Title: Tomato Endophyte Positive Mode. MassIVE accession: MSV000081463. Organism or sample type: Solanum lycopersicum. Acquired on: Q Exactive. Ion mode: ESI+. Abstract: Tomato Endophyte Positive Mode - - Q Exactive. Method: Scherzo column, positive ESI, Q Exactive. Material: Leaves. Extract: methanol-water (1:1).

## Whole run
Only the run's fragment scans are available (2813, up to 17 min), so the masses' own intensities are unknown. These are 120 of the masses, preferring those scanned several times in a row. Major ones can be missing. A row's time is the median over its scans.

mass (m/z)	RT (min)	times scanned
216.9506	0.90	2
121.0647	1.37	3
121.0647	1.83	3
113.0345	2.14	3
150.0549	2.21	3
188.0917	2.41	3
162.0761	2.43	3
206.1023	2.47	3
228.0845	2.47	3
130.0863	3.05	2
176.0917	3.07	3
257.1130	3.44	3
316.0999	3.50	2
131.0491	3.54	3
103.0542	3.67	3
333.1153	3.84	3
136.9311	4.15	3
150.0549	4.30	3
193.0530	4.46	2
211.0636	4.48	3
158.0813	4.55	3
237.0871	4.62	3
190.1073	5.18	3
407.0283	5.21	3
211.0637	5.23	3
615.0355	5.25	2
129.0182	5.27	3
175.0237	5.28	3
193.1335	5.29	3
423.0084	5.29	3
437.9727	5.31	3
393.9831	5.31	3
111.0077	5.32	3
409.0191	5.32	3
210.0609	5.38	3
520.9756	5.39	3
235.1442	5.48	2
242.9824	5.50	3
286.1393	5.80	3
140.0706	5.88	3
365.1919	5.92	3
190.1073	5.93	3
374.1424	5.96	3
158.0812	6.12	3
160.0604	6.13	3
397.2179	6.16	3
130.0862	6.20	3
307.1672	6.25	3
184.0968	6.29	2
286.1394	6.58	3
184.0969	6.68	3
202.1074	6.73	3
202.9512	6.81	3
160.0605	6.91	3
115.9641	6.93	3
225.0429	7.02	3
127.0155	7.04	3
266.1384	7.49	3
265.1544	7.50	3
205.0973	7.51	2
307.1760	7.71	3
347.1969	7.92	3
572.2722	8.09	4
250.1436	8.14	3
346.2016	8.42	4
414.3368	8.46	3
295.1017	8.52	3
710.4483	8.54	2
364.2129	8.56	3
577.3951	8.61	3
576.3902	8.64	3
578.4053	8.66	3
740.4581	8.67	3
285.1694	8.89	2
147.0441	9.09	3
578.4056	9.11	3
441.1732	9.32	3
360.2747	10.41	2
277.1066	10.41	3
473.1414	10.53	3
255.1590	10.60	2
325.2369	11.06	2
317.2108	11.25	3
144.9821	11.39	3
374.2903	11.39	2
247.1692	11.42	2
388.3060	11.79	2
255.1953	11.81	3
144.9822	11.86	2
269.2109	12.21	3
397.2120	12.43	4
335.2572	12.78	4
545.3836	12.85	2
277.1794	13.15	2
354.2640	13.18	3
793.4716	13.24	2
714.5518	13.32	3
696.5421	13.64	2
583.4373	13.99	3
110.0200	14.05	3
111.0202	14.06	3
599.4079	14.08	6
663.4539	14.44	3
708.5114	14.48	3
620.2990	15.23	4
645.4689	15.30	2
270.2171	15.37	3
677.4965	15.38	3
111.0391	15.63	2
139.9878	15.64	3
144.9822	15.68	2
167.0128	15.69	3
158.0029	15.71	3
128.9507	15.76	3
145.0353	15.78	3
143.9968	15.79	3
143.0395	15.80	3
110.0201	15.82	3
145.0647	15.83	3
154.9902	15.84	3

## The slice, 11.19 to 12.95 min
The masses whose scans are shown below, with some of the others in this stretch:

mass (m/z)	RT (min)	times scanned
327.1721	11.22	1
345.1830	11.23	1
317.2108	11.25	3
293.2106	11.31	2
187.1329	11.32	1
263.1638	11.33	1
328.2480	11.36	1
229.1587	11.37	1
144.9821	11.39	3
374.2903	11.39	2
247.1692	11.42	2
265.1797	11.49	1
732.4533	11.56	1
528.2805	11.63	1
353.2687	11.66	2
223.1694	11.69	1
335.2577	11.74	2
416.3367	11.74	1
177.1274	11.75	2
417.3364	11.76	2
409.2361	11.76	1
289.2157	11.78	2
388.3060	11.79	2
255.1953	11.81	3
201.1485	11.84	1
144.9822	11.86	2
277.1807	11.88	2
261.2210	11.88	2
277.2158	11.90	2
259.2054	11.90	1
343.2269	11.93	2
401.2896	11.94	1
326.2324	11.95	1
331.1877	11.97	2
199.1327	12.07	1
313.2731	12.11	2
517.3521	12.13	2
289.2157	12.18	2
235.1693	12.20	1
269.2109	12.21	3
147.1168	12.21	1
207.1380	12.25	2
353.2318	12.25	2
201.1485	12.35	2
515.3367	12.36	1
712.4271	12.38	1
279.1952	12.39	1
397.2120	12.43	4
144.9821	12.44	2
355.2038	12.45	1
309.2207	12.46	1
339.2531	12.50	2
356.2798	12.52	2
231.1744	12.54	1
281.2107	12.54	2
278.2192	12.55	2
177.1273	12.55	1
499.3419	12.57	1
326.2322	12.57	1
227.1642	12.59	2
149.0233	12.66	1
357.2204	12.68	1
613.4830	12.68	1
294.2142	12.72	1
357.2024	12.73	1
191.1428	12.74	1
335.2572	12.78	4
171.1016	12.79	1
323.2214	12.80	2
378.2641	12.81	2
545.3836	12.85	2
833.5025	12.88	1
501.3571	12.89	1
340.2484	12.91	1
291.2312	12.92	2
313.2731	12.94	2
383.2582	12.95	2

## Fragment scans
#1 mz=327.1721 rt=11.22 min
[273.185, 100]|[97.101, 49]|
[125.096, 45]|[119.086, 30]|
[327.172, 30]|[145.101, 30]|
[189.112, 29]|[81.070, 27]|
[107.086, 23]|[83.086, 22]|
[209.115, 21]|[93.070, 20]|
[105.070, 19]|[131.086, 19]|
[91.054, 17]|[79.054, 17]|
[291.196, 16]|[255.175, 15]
Tentative composition C18H28ClO3+. Confidence 0.78.
Assigned peaks:
79.054: C6H7+
81.070: C6H9+
83.086: C6H11+
91.054: C7H7+
93.070: C7H9+
97.101: C7H13+
105.070: C8H9+
107.086: C8H11+
119.086: C9H11+
125.096: C8H13O+
131.086: C10H11+
145.101: C11H13+
255.175: C18H23O+
273.185: C18H25O2+
291.196: C18H27O3+
327.172: C18H28ClO3+ precursor

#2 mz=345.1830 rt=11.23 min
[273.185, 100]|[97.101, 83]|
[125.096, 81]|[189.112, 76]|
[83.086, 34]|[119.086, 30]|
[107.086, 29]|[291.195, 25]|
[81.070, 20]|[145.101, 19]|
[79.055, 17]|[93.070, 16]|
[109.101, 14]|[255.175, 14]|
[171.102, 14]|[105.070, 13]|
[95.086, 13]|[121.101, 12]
Small ions: 171.102 C9H15O3+, 145.101 C11H13+, 125.096 C8H13O+, 121.101 C9H13+, 119.086 C9H11+, 109.101 C8H13+, 107.086 C8H11+, 105.070 C8H9+, 97.101 C7H13+, 95.086 C7H11+, 93.070 C7H9+, 83.086 C6H11+, 81.070 C6H9+, 79.055 C6H7+.

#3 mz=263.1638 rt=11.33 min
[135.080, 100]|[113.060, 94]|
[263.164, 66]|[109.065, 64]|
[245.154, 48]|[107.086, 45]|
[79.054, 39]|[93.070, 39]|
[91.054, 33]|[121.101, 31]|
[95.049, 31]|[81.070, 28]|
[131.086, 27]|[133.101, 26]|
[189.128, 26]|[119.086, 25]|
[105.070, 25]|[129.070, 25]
The ion is C16H23O3+. Confidence 1.00.
Assigned peaks:
79.054: C6H7+
81.070: C6H9+
91.054: C7H7+
93.070: C7H9+
95.049: C6H7O+
105.070: C8H9+
107.086: C8H11+
109.065: C7H9O+
113.060: C6H9O2+
119.086: C9H11+
121.101: C9H13+
129.070: C10H9+
131.086: C10H11+
133.101: C10H13+
135.080: C9H11O+
189.128: C13H17O+
245.154: C16H21O2+
263.164: C16H23O3+ precursor

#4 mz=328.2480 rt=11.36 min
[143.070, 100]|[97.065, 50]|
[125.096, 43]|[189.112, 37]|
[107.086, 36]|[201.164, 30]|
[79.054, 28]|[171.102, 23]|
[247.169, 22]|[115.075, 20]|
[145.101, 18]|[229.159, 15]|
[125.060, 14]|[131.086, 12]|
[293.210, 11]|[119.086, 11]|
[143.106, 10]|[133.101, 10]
The ion is C18H34NO4+. Confidence 0.98.
Assigned peaks:
79.054: C6H7+
97.065: C6H9O+
107.086: C8H11+
115.075: C6H11O2+
119.086: C9H11+
125.060: C7H9O2+
125.096: C8H13O+
131.086: C10H11+
133.101: C10H13+
143.070: C7H11O3+
143.106: C8H15O2+
145.101: C11H13+
171.102: C9H15O3+
189.112: C9H17O4+
201.164: C15H21+
229.159: C16H21O+
247.169: C16H23O2+
293.210: C18H29O3+

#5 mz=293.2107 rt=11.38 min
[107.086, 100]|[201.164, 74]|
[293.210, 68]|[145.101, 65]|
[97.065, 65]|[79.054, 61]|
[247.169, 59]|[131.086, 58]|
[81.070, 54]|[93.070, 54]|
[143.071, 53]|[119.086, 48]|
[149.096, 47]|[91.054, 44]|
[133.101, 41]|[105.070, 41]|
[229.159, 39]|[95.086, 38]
The ion is C18H29O3+. Confidence 1.00.
Assigned peaks:
79.054: C6H7+
81.070: C6H9+
91.054: C7H7+
93.070: C7H9+
95.086: C7H11+
97.065: C6H9O+
105.070: C8H9+
107.086: C8H11+
119.086: C9H11+
131.086: C10H11+
133.101: C10H13+
143.071: C7H11O3+
145.101: C11H13+
149.096: C10H13O+
201.164: C15H21+
229.159: C16H21O+
247.169: C16H23O2+
293.210: C18H29O3+ precursor

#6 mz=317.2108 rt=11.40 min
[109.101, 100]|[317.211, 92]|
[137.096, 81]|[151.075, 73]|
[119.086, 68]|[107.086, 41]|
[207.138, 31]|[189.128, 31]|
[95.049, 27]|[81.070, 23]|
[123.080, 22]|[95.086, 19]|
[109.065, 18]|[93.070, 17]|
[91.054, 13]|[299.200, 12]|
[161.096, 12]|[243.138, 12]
Likely formula C20H28O3 ([M+H]+, ion C20H29O3+). Confidence 0.80.
Assigned peaks:
81.070: C6H9+
91.054: C7H7+
93.070: C7H9+
95.049: C6H7O+
95.086: C7H11+
107.086: C8H11+
109.065: C7H9O+
109.101: C8H13+
119.086: C9H11+
123.080: C8H11O+
137.096: C9H13O+
151.075: C9H11O2+
161.096: C11H13O+
189.128: C13H17O+
207.138: C13H19O2+
243.138: C16H19O2+
299.200: C20H27O2+
317.211: C20H29O3+ precursor
Possible structures for C20H28O3 [M+H]+ (probability):
0.18 hydroxyretinoate, CC(C=CC1=C(C)C(O)CCC1(C)C)=CC=CC(C)=CC(=O)O
0.07 CC(C=CC1=C(C)C(=O)C(O)CC1(C)C)=CC=CC(C)=CCO
0.05 CC(C=CC=C(C)C=CC(=O)C1(C)CC(O)CC1(C)C)=CC=O
0.03 CC(C=CC=C(C)C=CC12OC1(C)CC(O)CC2(C)C)=CC=O (in silico)
0.67 something else

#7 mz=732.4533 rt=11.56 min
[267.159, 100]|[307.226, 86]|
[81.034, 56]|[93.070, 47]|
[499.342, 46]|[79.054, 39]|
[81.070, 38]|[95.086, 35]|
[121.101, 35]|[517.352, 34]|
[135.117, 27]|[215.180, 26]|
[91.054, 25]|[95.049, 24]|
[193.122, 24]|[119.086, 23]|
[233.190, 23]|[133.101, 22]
Tentative composition C37H66NO13+. Confidence 0.59.
Assigned peaks:
79.054: C6H7+
81.034: C5H5O+
81.070: C6H9+
91.054: C7H7+
93.070: C7H9+
95.049: C6H7O+
95.086: C7H11+
119.086: C9H11+
121.101: C9H13+
133.101: C10H13+
135.117: C10H15+
193.122: C12H17O2+
215.180: C16H23+
233.190: C16H25O+
267.159: C15H23O4+
307.226: C19H31O3+

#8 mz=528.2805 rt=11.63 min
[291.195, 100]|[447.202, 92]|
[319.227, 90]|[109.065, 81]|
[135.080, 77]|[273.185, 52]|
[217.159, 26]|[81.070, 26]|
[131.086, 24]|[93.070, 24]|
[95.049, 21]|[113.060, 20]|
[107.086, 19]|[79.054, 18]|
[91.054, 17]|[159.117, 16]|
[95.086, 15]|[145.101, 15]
Likely formula C26H38O10 ([M+NH4]+, ion C26H42NO10+). Confidence 0.99.
Assigned peaks:
79.054: C6H7+
81.070: C6H9+
91.054: C7H7+
93.070: C7H9+
95.049: C6H7O+
95.086: C7H11+
107.086: C8H11+
109.065: C7H9O+
113.060: C6H9O2+
131.086: C10H11+
135.080: C9H11O+
145.101: C11H13+
159.117: C12H15+
217.159: C15H21O+
273.185: C18H25O2+
291.195: C18H27O3+
319.227: C20H31O3+
447.202: C24H31O8+

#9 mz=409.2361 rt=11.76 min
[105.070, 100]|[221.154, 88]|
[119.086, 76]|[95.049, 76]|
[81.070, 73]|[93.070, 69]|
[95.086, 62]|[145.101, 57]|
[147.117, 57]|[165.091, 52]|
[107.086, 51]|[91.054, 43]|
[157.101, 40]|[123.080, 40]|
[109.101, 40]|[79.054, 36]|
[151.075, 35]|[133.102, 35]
Small ions: 157.101 C12H13+, 147.117 C11H15+, 145.101 C11H13+, 133.102 C10H13+, 123.080 C8H11O+, 119.086 C9H11+, 109.101 C8H13+, 107.086 C8H11+, 105.070 C8H9+, 95.086 C7H11+, 95.049 C6H7O+, 93.070 C7H9+, 91.054 C7H7+, 81.070 C6H9+, 79.054 C6H7+. Possible markers: 91.054 (benzyl or tropylium).

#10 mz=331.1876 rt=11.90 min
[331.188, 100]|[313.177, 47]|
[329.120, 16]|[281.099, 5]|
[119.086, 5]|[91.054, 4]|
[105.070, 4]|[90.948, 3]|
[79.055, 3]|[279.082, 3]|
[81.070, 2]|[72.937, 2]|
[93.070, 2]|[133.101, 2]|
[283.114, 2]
Likely formula C18H28O4 ([M+Na]+, ion C18H28NaO4+). Confidence 0.91.
Assigned peaks:
79.055: C6H7+
81.070: C6H9+
91.054: C7H7+
93.070: C7H9+
105.070: C8H9+
119.086: C9H11+
133.101: C10H13+
313.177: C18H26NaO3+
331.188: C18H28NaO4+ precursor

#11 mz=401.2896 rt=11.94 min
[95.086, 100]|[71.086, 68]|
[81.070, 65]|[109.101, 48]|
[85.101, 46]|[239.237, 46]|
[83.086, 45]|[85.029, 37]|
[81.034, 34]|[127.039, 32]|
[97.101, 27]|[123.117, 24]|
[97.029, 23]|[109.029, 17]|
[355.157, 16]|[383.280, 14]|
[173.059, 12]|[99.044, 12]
The ion is C22H41O6+. Confidence 1.00.
Assigned peaks:
71.086: C5H11+
81.034: C5H5O+
81.070: C6H9+
83.086: C6H11+
85.029: C4H5O2+
85.101: C6H13+
95.086: C7H11+
97.029: C5H5O2+
97.101: C7H13+
99.044: C5H7O2+
109.029: C6H5O2+
109.101: C8H13+
123.117: C9H15+
127.039: C6H7O3+
173.059: C11H9O2+
239.237: C16H31O+
383.280: C22H39O5+

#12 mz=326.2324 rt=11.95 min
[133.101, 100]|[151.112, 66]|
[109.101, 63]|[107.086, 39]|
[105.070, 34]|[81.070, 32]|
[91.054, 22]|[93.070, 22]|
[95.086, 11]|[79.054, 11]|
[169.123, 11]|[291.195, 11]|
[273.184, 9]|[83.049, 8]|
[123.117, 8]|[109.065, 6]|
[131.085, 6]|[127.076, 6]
Appears at about the same time as scan 10, and together they fit one molecule, C18H28O4, as [M+Na]+ there and [M+NH4]+ here. The ion is then C18H32NO4+.
Assigned peaks:
79.054: C6H7+
81.070: C6H9+
83.049: C5H7O+
91.054: C7H7+
93.070: C7H9+
95.086: C7H11+
105.070: C8H9+
107.086: C8H11+
109.065: C7H9O+
109.101: C8H13+
123.117: C9H15+
127.076: C7H11O2+
131.085: C10H11+
133.101: C10H13+
151.112: C10H15O+
169.123: C10H17O2+
273.184: C18H25O2+
291.195: C18H27O3+

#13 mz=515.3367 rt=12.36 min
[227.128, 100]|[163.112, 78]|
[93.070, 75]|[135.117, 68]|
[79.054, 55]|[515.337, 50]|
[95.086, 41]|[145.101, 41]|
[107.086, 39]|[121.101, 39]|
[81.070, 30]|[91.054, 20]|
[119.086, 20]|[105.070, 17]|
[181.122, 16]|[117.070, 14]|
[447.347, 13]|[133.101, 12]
The ion is C31H47O6+. Confidence 0.93.
Assigned peaks:
79.054: C6H7+
81.070: C6H9+
91.054: C7H7+
93.070: C7H9+
95.086: C7H11+
105.070: C8H9+
107.086: C8H11+
117.070: C9H9+
119.086: C9H11+
121.101: C9H13+
133.101: C10H13+
135.117: C10H15+
145.101: C11H13+
163.112: C11H15O+
181.122: C11H17O2+
227.128: C12H19O4+
515.337: C31H47O6+ precursor

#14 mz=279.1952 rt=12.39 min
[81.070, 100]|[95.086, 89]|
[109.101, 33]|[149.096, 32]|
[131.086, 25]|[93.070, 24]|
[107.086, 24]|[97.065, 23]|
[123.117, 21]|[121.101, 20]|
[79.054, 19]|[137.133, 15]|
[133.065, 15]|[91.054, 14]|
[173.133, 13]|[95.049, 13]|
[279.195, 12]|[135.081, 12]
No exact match. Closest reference: FA 17:2;O ([M+H-H2O]+ 265.2162), shifted by +13.9793 (+O -H2). Ion formula C17H27O3+. Most simply CH2 oxidized to a carbonyl, position undetermined. The link is tentative.
Assigned peaks:
79.054: C6H7+
81.070: C6H9+
91.054: C7H7+
93.070: C7H9+
95.049: C6H7O+
95.086: C7H11+
97.065: C6H9O+
107.086: C8H11+
109.101: C8H13+
121.101: C9H13+
123.117: C9H15+
131.086: C10H11+
133.065: C9H9O+
135.081: C9H11O+
137.133: C10H17+
149.096: C10H13O+
173.133: C13H17+
279.195: C17H27O3+ precursor

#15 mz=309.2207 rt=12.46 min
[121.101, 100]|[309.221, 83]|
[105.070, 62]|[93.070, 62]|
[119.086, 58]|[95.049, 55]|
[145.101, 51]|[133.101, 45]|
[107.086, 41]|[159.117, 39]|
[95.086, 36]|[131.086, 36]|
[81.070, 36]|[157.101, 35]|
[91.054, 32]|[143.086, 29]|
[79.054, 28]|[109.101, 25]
The ion is C22H29O+. Confidence 0.97.
Assigned peaks:
79.054: C6H7+
81.070: C6H9+
91.054: C7H7+
93.070: C7H9+
95.049: C6H7O+
95.086: C7H11+
105.070: C8H9+
107.086: C8H11+
109.101: C8H13+
119.086: C9H11+
121.101: C9H13+
131.086: C10H11+
133.101: C10H13+
143.086: C11H11+
145.101: C11H13+
157.101: C12H13+
159.117: C12H15+
309.221: C22H29O+ precursor

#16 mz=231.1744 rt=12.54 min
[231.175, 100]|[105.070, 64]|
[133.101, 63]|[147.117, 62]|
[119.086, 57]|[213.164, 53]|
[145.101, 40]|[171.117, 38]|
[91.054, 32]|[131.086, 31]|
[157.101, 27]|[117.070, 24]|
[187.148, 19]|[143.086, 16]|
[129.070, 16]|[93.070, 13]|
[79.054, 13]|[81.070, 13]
Level 3: related to the [M+H-2H2O]+ ion of 5-hydroxyculmorin, CC1(C)C(O)CCC2(C)C3C(O)CC2(C)C(O)C31, with +C (+12.0000 Da). Ion formula C16H23O+. The link is tentative.
Assigned peaks:
79.054: C6H7+
81.070: C6H9+
91.054: C7H7+
93.070: C7H9+
105.070: C8H9+
117.070: C9H9+
119.086: C9H11+
129.070: C10H9+
131.086: C10H11+
133.101: C10H13+
143.086: C11H11+
145.101: C11H13+
147.117: C11H15+
157.101: C12H13+
171.117: C13H15+
187.148: C14H19+
213.164: C16H21+
231.175: C16H23O+ precursor

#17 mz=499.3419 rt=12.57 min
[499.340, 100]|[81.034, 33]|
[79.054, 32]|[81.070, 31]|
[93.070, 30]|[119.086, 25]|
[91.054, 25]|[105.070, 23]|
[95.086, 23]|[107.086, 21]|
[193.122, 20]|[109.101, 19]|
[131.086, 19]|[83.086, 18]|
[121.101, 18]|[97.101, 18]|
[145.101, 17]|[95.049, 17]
The ion is C31H47O5+. Confidence 0.99. Class: Steroids and steroid derivatives.
Assigned peaks:
79.054: C6H7+
81.034: C5H5O+
81.070: C6H9+
83.086: C6H11+
91.054: C7H7+
93.070: C7H9+
95.049: C6H7O+
95.086: C7H11+
97.101: C7H13+
105.070: C8H9+
107.086: C8H11+
109.101: C8H13+
119.086: C9H11+
121.101: C9H13+
131.086: C10H11+
145.101: C11H13+
193.122: C12H17O2+
499.340: C31H47O5+ precursor

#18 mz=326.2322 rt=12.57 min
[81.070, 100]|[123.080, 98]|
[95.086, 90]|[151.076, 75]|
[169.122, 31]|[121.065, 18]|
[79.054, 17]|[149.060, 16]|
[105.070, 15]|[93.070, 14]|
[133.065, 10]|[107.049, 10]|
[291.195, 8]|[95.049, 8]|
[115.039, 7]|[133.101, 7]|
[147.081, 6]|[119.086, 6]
The ion is C18H32NO4+. Confidence 0.99.
Assigned peaks:
79.054: C6H7+
81.070: C6H9+
93.070: C7H9+
95.049: C6H7O+
95.086: C7H11+
105.070: C8H9+
107.049: C7H7O+
115.039: C5H7O3+
119.086: C9H11+
121.065: C8H9O+
123.080: C8H11O+
133.065: C9H9O+
133.101: C10H13+
147.081: C10H11O+
149.060: C9H9O2+
151.076: C9H11O2+
169.122: C10H17O2+
291.195: C18H27O3+

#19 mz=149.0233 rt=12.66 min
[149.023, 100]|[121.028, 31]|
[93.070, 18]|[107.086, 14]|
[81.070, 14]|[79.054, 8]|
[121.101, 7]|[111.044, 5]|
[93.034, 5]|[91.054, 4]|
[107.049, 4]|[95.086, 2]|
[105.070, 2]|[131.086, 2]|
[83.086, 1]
The ion is C8H5O3+.

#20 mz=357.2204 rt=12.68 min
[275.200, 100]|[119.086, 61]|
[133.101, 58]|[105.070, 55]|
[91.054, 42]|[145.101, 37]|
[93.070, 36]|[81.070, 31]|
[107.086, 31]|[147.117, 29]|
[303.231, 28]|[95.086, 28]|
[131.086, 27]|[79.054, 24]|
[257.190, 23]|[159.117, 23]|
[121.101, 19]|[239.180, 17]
Ion C21H34KO2+; neutral C21H34O2, RDBE 5; structure open.
Assigned peaks:
79.054: C6H7+
81.070: C6H9+
91.054: C7H7+
93.070: C7H9+
95.086: C7H11+
105.070: C8H9+
107.086: C8H11+
119.086: C9H11+
121.101: C9H13+
131.086: C10H11+
133.101: C10H13+
145.101: C11H13+
147.117: C11H15+
159.117: C12H15+
239.180: C18H23+
257.190: C18H25O+
275.200: C18H27O2+
303.231: C20H31O2+

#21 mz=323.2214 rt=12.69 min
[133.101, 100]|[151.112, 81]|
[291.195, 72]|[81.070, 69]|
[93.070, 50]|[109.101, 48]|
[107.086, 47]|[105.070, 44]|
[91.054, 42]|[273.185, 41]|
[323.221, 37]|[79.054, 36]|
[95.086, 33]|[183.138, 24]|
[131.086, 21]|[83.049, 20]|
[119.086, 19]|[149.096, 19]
A weak lead: FA 18:4;O2 methyl ester, C19H30O4, [M+H]+. Confidence 0.51.
Assigned peaks:
79.054: C6H7+
81.070: C6H9+
83.049: C5H7O+
91.054: C7H7+
93.070: C7H9+
95.086: C7H11+
105.070: C8H9+
107.086: C8H11+
109.101: C8H13+
119.086: C9H11+
131.086: C10H11+
133.101: C10H13+
149.096: C10H13O+
151.112: C10H15O+
183.138: C11H19O2+
273.185: C18H25O2+
291.195: C18H27O3+
323.221: C19H31O4+ precursor

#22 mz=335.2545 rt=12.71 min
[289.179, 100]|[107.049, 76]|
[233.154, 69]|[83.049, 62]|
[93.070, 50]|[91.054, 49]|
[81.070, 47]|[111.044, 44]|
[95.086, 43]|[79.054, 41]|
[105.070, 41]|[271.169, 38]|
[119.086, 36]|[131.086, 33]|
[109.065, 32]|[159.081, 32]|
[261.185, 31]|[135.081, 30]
Small ions: 135.081 C9H11O+, 131.086 C10H11+, 119.086 C9H11+, 111.044 C6H7O2+, 109.065 C7H9O+, 107.049 C7H7O+, 105.070 C8H9+, 95.086 C7H11+, 93.070 C7H9+, 91.054 C7H7+, 83.049 C5H7O+, 81.070 C6H9+, 79.054 C6H7+. Possible markers: 91.054 (benzyl or tropylium).

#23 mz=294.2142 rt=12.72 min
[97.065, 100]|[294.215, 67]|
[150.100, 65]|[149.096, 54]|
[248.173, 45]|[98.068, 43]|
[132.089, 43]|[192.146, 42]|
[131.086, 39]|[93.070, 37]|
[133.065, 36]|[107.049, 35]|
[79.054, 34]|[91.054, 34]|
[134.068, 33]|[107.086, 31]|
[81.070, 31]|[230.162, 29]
The ion is C18H29O3+. What was isolated is the M+1 isotope of that ion. Confidence 0.95.

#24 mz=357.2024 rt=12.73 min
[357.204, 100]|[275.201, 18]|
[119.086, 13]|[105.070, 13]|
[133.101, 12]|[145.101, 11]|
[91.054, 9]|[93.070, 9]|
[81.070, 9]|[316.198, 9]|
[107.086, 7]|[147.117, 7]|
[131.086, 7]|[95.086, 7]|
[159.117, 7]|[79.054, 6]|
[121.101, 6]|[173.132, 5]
Tentative composition C20H30NaO4+. Confidence 0.67.
Assigned peaks:
79.054: C6H7+
81.070: C6H9+
91.054: C7H7+
93.070: C7H9+
95.086: C7H11+
105.070: C8H9+
107.086: C8H11+
119.086: C9H11+
121.101: C9H13+
131.086: C10H11+
133.101: C10H13+
145.101: C11H13+
147.117: C11H15+
159.117: C12H15+
173.132: C13H17+
275.201: C18H27O2+
357.204: C20H30NaO4+ precursor

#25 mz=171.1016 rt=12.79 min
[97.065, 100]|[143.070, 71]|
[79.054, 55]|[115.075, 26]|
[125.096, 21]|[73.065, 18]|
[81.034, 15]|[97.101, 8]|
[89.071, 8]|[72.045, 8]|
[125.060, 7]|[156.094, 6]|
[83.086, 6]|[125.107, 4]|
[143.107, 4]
Likely formula C9H14O3 ([M+H]+, ion C9H15O3+). Confidence 0.85.
Assigned peaks:
73.065: C4H9O+
79.054: C6H7+
81.034: C5H5O+
83.086: C6H11+
97.065: C6H9O+
97.101: C7H13+
115.075: C6H11O2+
125.060: C7H9O2+
125.096: C8H13O+
143.070: C7H11O3+
143.107: C8H15O2+

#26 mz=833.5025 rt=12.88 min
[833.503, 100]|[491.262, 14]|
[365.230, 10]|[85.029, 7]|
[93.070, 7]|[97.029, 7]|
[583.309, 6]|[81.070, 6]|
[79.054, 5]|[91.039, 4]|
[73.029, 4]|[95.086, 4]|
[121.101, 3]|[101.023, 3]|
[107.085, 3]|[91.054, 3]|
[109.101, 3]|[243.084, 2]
Small ions: 121.101 C9H13+, 109.101 C8H13+, 107.085 C8H11+, 101.023 C4H5O3+, 97.029 C5H5O2+, 95.086 C7H11+, 93.070 C7H9+, 91.054 C7H7+, 91.039 C3H7O3+, 85.029 C4H5O2+, 81.070 C6H9+, 79.054 C6H7+, 73.029 C3H5O2+. Possible markers: 91.054 (benzyl or tropylium).

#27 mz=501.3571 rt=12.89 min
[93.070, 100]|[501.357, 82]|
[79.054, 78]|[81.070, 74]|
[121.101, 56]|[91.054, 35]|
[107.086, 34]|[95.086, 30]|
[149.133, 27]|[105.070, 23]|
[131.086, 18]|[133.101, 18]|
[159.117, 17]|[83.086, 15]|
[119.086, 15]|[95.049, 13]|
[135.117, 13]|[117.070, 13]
Tentative composition C31H49O5+.
Assigned peaks:
79.054: C6H7+
81.070: C6H9+
83.086: C6H11+
91.054: C7H7+
93.070: C7H9+
95.049: C6H7O+
95.086: C7H11+
105.070: C8H9+
107.086: C8H11+
117.070: C9H9+
119.086: C9H11+
121.101: C9H13+
131.086: C10H11+
133.101: C10H13+
135.117: C10H15+
149.133: C11H17+
159.117: C12H15+
501.357: C31H49O5+ precursor

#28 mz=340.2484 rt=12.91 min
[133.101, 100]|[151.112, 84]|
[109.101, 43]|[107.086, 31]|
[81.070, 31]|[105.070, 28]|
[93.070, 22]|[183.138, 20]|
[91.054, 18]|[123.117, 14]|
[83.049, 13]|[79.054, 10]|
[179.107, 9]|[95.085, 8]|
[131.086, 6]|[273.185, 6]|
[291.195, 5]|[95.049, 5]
The ion is C19H34NO4+. Confidence 1.00.
Assigned peaks:
79.054: C6H7+
81.070: C6H9+
83.049: C5H7O+
91.054: C7H7+
93.070: C7H9+
95.049: C6H7O+
95.085: C7H11+
105.070: C8H9+
107.086: C8H11+
109.101: C8H13+
123.117: C9H15+
131.086: C10H11+
133.101: C10H13+
151.112: C10H15O+
179.107: C11H15O2+
183.138: C11H19O2+
273.185: C18H25O2+
291.195: C18H27O3+

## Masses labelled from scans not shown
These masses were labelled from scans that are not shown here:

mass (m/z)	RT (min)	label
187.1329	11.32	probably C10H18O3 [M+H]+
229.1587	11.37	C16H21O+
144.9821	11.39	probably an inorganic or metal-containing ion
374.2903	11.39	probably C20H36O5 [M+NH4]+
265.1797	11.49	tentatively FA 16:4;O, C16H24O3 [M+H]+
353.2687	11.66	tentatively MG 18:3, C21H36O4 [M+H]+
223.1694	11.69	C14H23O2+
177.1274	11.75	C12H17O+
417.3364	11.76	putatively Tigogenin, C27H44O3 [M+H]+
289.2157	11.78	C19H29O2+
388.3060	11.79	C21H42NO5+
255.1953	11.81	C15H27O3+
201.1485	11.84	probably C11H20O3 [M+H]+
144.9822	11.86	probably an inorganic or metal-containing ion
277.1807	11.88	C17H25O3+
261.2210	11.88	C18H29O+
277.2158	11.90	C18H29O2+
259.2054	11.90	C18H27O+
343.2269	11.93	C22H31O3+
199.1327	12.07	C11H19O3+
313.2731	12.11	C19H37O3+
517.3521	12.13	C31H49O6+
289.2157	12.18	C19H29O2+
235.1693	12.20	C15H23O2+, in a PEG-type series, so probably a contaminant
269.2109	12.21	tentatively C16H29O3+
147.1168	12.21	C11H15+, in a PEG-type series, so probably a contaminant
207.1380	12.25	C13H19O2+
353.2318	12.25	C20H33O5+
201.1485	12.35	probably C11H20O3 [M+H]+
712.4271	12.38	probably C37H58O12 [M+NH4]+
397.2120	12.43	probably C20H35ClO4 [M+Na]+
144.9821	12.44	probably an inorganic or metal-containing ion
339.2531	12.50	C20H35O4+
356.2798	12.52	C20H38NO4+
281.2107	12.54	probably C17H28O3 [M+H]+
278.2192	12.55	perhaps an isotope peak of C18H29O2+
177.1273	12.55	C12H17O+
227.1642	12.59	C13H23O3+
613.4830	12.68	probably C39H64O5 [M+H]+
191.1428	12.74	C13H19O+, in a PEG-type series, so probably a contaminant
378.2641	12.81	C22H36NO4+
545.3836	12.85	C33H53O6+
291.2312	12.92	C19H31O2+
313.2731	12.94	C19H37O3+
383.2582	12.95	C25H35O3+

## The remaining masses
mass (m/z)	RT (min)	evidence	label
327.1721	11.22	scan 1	tentatively C18H28ClO3+
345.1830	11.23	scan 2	no label
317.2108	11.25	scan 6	probably C20H28O3 [M+H]+
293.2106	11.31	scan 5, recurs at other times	C18H29O3+ (perhaps background, or a peak's tail)
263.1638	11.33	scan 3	C16H23O3+
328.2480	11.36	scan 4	C18H34NO4+
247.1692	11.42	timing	probably [M+H-H2O]+ of the molecule that gives 265.1797 (tentatively FA 16:4;O)
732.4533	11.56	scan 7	tentatively C37H66NO13+
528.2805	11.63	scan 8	probably C26H38O10 [M+NH4]+
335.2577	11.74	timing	probably [M+H-H2O]+ of the molecule that gives 353.2687 (tentatively MG 18:3)
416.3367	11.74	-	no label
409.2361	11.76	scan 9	no label
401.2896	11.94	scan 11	C22H41O6+
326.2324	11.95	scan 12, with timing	probably [M+NH4]+ of the molecule that gives 331.1877 (C18H28O4)
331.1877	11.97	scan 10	probably C18H28O4 [M+Na]+
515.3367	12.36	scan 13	C31H47O6+
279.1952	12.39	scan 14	C17H27O3+, in a PEG-type series, so probably a contaminant
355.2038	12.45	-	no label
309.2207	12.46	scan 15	C22H29O+
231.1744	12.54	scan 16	C16H23O+
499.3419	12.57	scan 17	C31H47O5+
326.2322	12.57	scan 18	C18H32NO4+
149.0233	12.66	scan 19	probably C8H5O3+
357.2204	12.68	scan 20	C21H34KO2+
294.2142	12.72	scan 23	perhaps an isotope peak of C18H29O3+
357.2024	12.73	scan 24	tentatively C20H30NaO4+
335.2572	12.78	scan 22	no label
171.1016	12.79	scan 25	probably C9H14O3 [M+H]+
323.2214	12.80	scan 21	tentatively FA 18:4;O2 methyl ester, C19H30O4 [M+H]+, though it lies in a PEG-type series
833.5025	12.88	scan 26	no label
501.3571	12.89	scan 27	tentatively C31H49O5+
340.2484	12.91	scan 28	C19H34NO4+

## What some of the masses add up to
- At 11.49 min, 2 masses probably come from one molecule, tentatively FA 16:4;O (C16H24O3): 265.1797 [M+H]+ and 247.1692 [M+H-H2O]+.
- At 11.66 min, 2 masses probably come from one molecule, tentatively MG 18:3 (C21H36O4): 353.2687 [M+H]+ and 335.2577 [M+H-H2O]+.
- At 11.97 min, 2 masses probably come from one molecule, C18H28O4: 331.1877 [M+Na]+ and 326.2324 [M+NH4]+.